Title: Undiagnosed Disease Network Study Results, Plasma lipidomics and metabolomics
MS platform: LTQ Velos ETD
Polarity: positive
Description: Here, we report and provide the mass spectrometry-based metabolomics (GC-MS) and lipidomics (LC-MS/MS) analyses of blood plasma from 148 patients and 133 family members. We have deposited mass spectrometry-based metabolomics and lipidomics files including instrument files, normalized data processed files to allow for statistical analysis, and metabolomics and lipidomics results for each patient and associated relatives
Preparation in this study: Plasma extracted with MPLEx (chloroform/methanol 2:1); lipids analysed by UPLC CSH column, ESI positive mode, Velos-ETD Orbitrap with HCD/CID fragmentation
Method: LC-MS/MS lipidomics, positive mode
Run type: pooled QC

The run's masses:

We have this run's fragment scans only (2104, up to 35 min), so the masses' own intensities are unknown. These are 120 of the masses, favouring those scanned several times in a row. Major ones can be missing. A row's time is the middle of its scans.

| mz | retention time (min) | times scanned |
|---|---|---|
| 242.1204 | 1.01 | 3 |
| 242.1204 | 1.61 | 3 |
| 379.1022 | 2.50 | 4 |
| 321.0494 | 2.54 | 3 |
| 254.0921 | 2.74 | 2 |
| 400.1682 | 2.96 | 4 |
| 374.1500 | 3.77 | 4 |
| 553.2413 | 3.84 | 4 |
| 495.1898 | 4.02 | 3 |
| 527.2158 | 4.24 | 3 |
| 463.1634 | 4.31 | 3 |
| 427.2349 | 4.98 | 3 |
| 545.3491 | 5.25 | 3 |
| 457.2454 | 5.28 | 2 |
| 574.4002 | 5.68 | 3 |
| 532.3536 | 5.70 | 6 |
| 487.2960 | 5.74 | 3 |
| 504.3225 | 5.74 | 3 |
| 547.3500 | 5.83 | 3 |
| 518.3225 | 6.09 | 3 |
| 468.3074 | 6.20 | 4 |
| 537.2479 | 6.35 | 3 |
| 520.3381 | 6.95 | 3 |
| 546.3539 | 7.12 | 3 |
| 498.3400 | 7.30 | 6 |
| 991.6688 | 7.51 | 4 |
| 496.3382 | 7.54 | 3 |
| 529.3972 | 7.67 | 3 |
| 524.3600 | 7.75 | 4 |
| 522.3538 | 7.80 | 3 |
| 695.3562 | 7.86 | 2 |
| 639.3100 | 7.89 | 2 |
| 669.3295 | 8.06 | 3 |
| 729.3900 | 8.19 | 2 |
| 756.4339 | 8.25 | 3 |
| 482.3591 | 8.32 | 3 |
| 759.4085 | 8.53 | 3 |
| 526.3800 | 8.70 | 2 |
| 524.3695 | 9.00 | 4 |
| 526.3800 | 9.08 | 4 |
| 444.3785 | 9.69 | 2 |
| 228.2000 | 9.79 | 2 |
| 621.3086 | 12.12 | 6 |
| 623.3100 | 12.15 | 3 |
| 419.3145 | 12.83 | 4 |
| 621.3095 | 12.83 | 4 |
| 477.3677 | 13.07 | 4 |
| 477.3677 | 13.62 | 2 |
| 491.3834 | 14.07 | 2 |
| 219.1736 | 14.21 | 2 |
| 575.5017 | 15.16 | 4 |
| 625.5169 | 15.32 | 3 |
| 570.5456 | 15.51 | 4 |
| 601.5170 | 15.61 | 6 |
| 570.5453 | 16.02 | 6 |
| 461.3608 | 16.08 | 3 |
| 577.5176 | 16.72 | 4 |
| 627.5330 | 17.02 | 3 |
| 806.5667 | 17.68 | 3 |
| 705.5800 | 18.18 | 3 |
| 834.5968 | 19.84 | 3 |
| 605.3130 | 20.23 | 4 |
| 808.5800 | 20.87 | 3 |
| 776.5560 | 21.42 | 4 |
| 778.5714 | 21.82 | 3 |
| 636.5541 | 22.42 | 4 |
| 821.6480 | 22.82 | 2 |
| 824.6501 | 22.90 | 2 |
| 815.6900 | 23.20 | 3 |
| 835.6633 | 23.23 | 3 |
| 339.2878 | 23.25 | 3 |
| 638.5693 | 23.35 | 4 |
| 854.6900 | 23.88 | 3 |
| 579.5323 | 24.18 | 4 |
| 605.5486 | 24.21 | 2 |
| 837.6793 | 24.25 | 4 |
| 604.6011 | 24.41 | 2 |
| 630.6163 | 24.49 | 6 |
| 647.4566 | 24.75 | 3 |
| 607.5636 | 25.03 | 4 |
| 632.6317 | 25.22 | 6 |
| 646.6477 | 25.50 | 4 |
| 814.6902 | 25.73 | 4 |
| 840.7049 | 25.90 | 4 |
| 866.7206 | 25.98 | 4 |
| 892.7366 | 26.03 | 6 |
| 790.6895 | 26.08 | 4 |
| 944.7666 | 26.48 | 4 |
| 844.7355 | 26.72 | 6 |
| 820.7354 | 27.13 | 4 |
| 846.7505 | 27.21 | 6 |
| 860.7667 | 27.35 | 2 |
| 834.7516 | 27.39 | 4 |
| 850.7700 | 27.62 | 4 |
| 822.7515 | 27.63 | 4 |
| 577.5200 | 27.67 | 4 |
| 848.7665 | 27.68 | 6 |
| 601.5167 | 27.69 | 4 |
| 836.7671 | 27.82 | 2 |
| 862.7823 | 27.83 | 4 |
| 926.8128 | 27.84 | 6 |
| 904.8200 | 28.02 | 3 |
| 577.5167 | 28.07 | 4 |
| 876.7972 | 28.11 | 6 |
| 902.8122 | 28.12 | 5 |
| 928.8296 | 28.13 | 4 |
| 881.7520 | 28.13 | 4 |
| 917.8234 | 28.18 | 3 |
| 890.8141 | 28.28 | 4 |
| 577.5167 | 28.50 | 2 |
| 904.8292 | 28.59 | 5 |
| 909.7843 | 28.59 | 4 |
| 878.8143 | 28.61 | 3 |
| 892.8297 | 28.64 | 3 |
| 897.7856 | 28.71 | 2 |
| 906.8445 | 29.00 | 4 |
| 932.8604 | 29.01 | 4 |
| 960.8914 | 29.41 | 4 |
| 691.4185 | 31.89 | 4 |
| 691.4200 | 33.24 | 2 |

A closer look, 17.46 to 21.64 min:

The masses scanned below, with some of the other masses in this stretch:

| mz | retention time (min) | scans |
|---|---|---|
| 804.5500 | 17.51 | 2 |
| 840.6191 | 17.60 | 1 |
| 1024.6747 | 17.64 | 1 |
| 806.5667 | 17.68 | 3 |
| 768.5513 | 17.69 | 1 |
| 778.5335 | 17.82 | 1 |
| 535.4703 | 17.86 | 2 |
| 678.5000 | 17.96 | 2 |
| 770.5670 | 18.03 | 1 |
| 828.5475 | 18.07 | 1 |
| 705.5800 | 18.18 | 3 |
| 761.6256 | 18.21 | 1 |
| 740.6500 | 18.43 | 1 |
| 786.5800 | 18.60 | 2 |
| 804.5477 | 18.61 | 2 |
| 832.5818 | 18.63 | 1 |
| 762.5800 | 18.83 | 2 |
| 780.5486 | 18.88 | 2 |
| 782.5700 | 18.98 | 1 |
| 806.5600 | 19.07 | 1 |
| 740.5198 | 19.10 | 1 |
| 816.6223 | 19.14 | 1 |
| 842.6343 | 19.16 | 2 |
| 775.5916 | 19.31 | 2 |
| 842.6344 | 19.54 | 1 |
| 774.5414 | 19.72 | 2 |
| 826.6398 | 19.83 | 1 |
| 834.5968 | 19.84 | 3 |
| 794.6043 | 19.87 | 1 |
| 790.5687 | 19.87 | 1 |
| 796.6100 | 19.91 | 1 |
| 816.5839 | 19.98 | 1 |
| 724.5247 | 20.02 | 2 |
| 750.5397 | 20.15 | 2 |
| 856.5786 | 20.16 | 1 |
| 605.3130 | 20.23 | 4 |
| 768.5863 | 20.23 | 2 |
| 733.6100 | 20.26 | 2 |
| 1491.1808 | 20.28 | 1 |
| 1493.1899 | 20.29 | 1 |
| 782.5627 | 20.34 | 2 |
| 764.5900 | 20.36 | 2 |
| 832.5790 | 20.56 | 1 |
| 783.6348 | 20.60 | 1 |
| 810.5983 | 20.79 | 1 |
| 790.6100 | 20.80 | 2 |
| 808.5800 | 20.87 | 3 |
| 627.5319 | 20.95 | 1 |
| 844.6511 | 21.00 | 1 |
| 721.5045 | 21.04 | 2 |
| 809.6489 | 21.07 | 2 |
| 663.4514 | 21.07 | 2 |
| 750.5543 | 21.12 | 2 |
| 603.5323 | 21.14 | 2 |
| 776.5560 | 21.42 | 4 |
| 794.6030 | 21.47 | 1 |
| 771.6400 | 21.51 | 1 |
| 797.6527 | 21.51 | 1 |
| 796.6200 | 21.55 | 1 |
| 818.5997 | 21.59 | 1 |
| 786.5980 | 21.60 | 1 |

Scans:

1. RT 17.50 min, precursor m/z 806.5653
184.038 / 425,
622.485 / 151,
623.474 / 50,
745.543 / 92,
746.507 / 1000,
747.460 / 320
Ion formula probably C46H81NO8P+.

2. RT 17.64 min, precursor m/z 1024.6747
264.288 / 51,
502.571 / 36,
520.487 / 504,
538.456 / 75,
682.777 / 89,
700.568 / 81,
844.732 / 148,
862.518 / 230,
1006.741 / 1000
Ion formula probably C52H98NO18+. This scan alone may not settle the call. Some main peaks are unassigned, so the spectrum may be mixed.

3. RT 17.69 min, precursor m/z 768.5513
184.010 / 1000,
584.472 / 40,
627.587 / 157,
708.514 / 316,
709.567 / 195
Ion formula probably C43H79NO8P+. This scan alone may not settle the call.

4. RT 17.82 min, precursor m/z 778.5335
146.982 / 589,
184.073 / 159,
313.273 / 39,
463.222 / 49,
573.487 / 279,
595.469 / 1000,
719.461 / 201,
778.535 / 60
Ion formula probably C42H78NNaO8P+. (p = 0.51). Class: Glycerophospholipids.
Assigned peaks:
- 146.982 = C2H5NaO4P+
- 463.222 = C23H37NaO6P+
- 573.487 = C37H65O4+
- 719.461 = C39H69NaO8P+ (C3H9N lost)
- 778.535 = precursor

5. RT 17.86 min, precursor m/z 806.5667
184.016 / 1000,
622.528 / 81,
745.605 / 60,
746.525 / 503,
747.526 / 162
Ion C46H81NO8P+, likely [M+H]+ of C46H80NO8P; structure open. This scan alone may not settle the call. (p = 0.76).
Assigned peaks:
- 184.016 = C7H7NO3P+
- 746.525 = C44H75O7P+•

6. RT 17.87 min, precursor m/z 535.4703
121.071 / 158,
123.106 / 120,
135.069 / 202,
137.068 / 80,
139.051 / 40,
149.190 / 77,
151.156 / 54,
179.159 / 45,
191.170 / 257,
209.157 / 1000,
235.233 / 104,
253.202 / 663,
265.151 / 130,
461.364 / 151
Composition C34H63O4+; not identified further. This scan alone may not settle the call.

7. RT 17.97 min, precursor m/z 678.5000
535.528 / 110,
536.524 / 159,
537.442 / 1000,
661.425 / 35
Ion formula probably C44H69ClNO2+. This scan alone may not settle the call. (p = 0.66).
Assigned peaks:
- 537.442 = C34H62ClO2+

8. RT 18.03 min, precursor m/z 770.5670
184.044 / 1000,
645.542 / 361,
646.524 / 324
Ion formula probably C43H81NO8P+.

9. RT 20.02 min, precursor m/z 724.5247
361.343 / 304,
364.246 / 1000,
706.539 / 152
Ion formula probably C41H75NO7P+. This scan alone may not settle the call. (p = 0.79).
Assigned peaks:
- 364.246 = C21H34NO4+

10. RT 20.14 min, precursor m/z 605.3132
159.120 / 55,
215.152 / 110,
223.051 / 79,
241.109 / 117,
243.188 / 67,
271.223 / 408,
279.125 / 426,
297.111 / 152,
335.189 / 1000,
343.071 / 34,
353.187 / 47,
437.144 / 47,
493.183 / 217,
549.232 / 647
Composition C33H51O6P2+; not identified further. This scan alone may not settle the call.

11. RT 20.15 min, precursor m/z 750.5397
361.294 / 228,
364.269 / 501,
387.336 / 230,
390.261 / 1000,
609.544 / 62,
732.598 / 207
Ion formula probably C43H77NO7P+.

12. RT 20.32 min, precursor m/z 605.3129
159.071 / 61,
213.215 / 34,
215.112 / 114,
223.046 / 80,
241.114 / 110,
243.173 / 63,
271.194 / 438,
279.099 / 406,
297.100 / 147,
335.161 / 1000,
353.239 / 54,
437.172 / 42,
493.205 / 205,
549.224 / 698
Composition C33H51O6P2+; not identified further. This scan alone may not settle the call.

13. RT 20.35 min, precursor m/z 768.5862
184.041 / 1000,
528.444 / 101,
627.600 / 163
Ion formula probably C44H83NO7P+.

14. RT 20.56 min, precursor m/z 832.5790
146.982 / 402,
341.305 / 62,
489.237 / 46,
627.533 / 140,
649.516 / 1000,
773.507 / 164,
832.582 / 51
A weak lead: PC 38:4, C46H84NO8P, [M+Na]+. (p = 0.50).
Assigned peaks:
- 146.982 = C2H5NaO4P+
- 341.305 = C21H41O3+
- 489.237 = C25H39NaO6P+
- 773.507 = C43H75NaO8P+ (C3H9N lost)
- 832.582 = precursor

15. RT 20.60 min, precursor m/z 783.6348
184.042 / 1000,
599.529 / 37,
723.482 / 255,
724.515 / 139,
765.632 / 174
Probably SM 40:3;O2, C45H87N2O6P, as [M+H]+. This scan alone may not settle the call. (p = 0.86)

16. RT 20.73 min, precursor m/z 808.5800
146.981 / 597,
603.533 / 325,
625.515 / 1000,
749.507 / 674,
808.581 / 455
Ion formula probably C44H84NNaO8P+. (p = 0.64). Class: Glycerophospholipids.
Assigned peaks:
- 146.981 = C2H5NaO4P+
- 749.507 = C41H75NaO8P+ (C3H9N lost)
- 808.581 = precursor

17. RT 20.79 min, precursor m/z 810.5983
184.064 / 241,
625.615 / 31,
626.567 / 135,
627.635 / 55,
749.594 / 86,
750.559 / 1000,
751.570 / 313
Ion formula probably C46H85NO8P+. This scan alone may not settle the call.

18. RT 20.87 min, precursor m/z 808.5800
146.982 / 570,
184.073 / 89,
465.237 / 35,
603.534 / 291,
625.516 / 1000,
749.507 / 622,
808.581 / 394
Ion formula probably C44H84NNaO8P+. (p = 0.64). Class: Glycerophospholipids.
Assigned peaks:
- 146.982 = C2H5NaO4P+
- 603.534 = C39H71O4+
- 749.507 = C41H75NaO8P+ (C3H9N lost)
- 808.581 = precursor

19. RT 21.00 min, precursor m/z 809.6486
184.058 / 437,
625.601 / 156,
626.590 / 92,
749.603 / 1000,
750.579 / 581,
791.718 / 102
Ion formula probably C47H90N2O6P+. This scan alone may not settle the call.

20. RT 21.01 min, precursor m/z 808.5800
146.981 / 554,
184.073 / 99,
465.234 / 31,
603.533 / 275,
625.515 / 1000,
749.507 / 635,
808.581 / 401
Ion formula probably C44H84NNaO8P+. (p = 0.64). Class: Glycerophospholipids.
Assigned peaks:
- 146.981 = C2H5NaO4P+
- 749.507 = C41H75NaO8P+ (C3H9N lost)
- 808.581 = precursor

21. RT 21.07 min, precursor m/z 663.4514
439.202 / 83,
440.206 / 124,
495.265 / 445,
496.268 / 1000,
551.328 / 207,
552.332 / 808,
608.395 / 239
[M+H]+ of C42H63O4P, probably Tris(2,4-di-tert-butylphenyl)phosphate, CC(C)(C)c1ccc(OP(=O)(Oc2ccc(C(C)(C)C)cc2C(C)(C)C)Oc2ccc(C(C)(C)C)cc2C(C)(C)C)c(C(C)(C)C)c1.

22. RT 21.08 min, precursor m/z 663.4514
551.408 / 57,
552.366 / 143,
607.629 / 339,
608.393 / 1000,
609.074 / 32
Composition C42H64O4P+; not identified further. This scan alone may not settle the call.

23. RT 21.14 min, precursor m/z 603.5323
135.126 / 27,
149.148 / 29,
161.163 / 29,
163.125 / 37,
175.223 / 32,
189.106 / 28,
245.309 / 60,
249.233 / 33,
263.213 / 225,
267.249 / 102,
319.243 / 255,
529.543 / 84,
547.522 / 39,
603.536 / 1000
Ion formula probably C39H71O4+. This scan alone may not settle the call.

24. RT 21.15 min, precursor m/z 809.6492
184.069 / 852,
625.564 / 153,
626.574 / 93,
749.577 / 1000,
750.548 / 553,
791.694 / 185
Ion formula probably C47H90N2O6P+. This scan alone may not settle the call.

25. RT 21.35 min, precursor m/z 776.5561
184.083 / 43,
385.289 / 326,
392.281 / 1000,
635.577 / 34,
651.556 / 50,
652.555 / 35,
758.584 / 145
Composition C45H79NO7P+; not identified further. This scan alone may not settle the call.

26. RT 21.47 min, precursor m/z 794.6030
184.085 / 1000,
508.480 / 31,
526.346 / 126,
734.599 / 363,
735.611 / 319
Ion formula probably C46H85NO7P+. This scan alone may not settle the call. (p = 0.81)

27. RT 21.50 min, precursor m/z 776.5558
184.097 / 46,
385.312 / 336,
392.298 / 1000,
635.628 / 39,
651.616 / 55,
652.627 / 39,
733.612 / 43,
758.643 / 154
Ion formula probably C45H79NO7P+.

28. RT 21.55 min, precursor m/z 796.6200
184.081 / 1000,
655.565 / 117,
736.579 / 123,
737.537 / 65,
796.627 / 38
Ion formula probably C46H87NO7P+. This scan alone may not settle the call.

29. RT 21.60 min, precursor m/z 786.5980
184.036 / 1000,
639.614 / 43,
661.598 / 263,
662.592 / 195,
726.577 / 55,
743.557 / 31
Ion formula probably C44H85NO8P+. (p = 0.85). Class: Glycerophospholipids. This scan alone may not settle the call.
Assigned peaks:
- 184.036 = C4H11NO5P+
- 726.577 = C42H81NO6P+ (C2H4O2 lost)

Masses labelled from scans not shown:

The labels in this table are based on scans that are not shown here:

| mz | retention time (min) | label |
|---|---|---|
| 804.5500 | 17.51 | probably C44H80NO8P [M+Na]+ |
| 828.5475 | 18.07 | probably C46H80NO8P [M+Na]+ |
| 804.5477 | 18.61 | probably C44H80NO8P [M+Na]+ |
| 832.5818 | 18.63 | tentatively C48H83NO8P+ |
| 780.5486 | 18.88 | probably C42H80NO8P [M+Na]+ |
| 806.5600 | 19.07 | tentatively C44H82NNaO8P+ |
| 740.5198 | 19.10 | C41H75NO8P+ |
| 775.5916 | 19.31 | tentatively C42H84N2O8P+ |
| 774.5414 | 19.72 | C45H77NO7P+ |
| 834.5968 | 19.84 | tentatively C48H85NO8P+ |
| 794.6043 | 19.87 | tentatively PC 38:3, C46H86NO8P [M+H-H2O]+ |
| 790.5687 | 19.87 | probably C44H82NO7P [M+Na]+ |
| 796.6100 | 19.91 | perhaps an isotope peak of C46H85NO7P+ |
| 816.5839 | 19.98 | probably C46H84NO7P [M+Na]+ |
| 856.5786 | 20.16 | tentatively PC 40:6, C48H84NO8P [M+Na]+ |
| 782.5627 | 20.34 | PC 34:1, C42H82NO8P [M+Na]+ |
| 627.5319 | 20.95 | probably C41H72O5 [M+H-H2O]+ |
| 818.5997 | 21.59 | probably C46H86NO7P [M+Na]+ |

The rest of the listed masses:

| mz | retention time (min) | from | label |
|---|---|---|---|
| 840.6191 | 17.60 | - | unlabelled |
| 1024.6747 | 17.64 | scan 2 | tentatively C52H98NO18+ (the spectrum may be mixed) |
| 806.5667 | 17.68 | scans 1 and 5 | probably C46H80NO8P [M+H]+ |
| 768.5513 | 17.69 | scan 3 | tentatively C43H79NO8P+ |
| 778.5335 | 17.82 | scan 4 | tentatively C42H78NNaO8P+ |
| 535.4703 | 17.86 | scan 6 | probably C34H63O4+ |
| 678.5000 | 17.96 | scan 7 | tentatively C44H69ClNO2+ |
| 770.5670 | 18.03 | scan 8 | tentatively C43H81NO8P+ |
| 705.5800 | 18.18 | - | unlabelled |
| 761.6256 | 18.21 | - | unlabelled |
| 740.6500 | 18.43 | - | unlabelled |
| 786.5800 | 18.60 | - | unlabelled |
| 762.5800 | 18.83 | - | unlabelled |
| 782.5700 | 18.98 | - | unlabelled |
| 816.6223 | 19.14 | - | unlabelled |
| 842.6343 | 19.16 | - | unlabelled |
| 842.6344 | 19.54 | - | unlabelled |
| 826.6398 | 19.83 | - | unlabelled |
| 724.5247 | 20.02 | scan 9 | tentatively C41H75NO7P+ |
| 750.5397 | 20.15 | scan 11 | tentatively C43H77NO7P+ |
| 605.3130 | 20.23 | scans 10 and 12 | probably C33H51O6P2+ |
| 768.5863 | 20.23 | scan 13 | tentatively C44H83NO7P+ |
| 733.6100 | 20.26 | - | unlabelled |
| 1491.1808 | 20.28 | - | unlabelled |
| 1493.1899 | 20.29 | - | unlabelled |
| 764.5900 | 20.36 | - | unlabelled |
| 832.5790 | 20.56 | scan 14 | tentatively PC 38:4, C46H84NO8P [M+Na]+ |
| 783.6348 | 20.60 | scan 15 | likely SM 40:3;O2, C45H87N2O6P [M+H]+ |
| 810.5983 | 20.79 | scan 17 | tentatively C46H85NO8P+ |
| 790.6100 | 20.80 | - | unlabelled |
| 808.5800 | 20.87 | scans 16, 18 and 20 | tentatively C44H84NNaO8P+ |
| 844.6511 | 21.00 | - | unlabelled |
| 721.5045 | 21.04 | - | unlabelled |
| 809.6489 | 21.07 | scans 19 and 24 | tentatively C47H90N2O6P+ |
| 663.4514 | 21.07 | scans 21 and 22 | likely Tris(2,4-di-tert-butylphenyl)phosphate, C42H63O4P [M+H]+, usually a lab contaminant |
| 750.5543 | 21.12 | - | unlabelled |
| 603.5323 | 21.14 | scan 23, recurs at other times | tentatively C39H71O4+ (perhaps background, or a peak's tail) |
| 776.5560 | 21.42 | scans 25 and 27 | probably C45H79NO7P+ |
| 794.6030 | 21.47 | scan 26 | tentatively C46H85NO7P+ |
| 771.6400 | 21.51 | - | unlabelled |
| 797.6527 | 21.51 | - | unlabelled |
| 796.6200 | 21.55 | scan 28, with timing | probably [M+H]+ of the molecule that gives 818.5997 (C46H86NO7P) |
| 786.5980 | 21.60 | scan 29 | tentatively C44H85NO8P+ |

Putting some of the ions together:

- At 21.59 min, 2 masses probably come from one molecule, C46H86NO7P: 818.5997 [M+Na]+ and 796.6200 [M+H]+.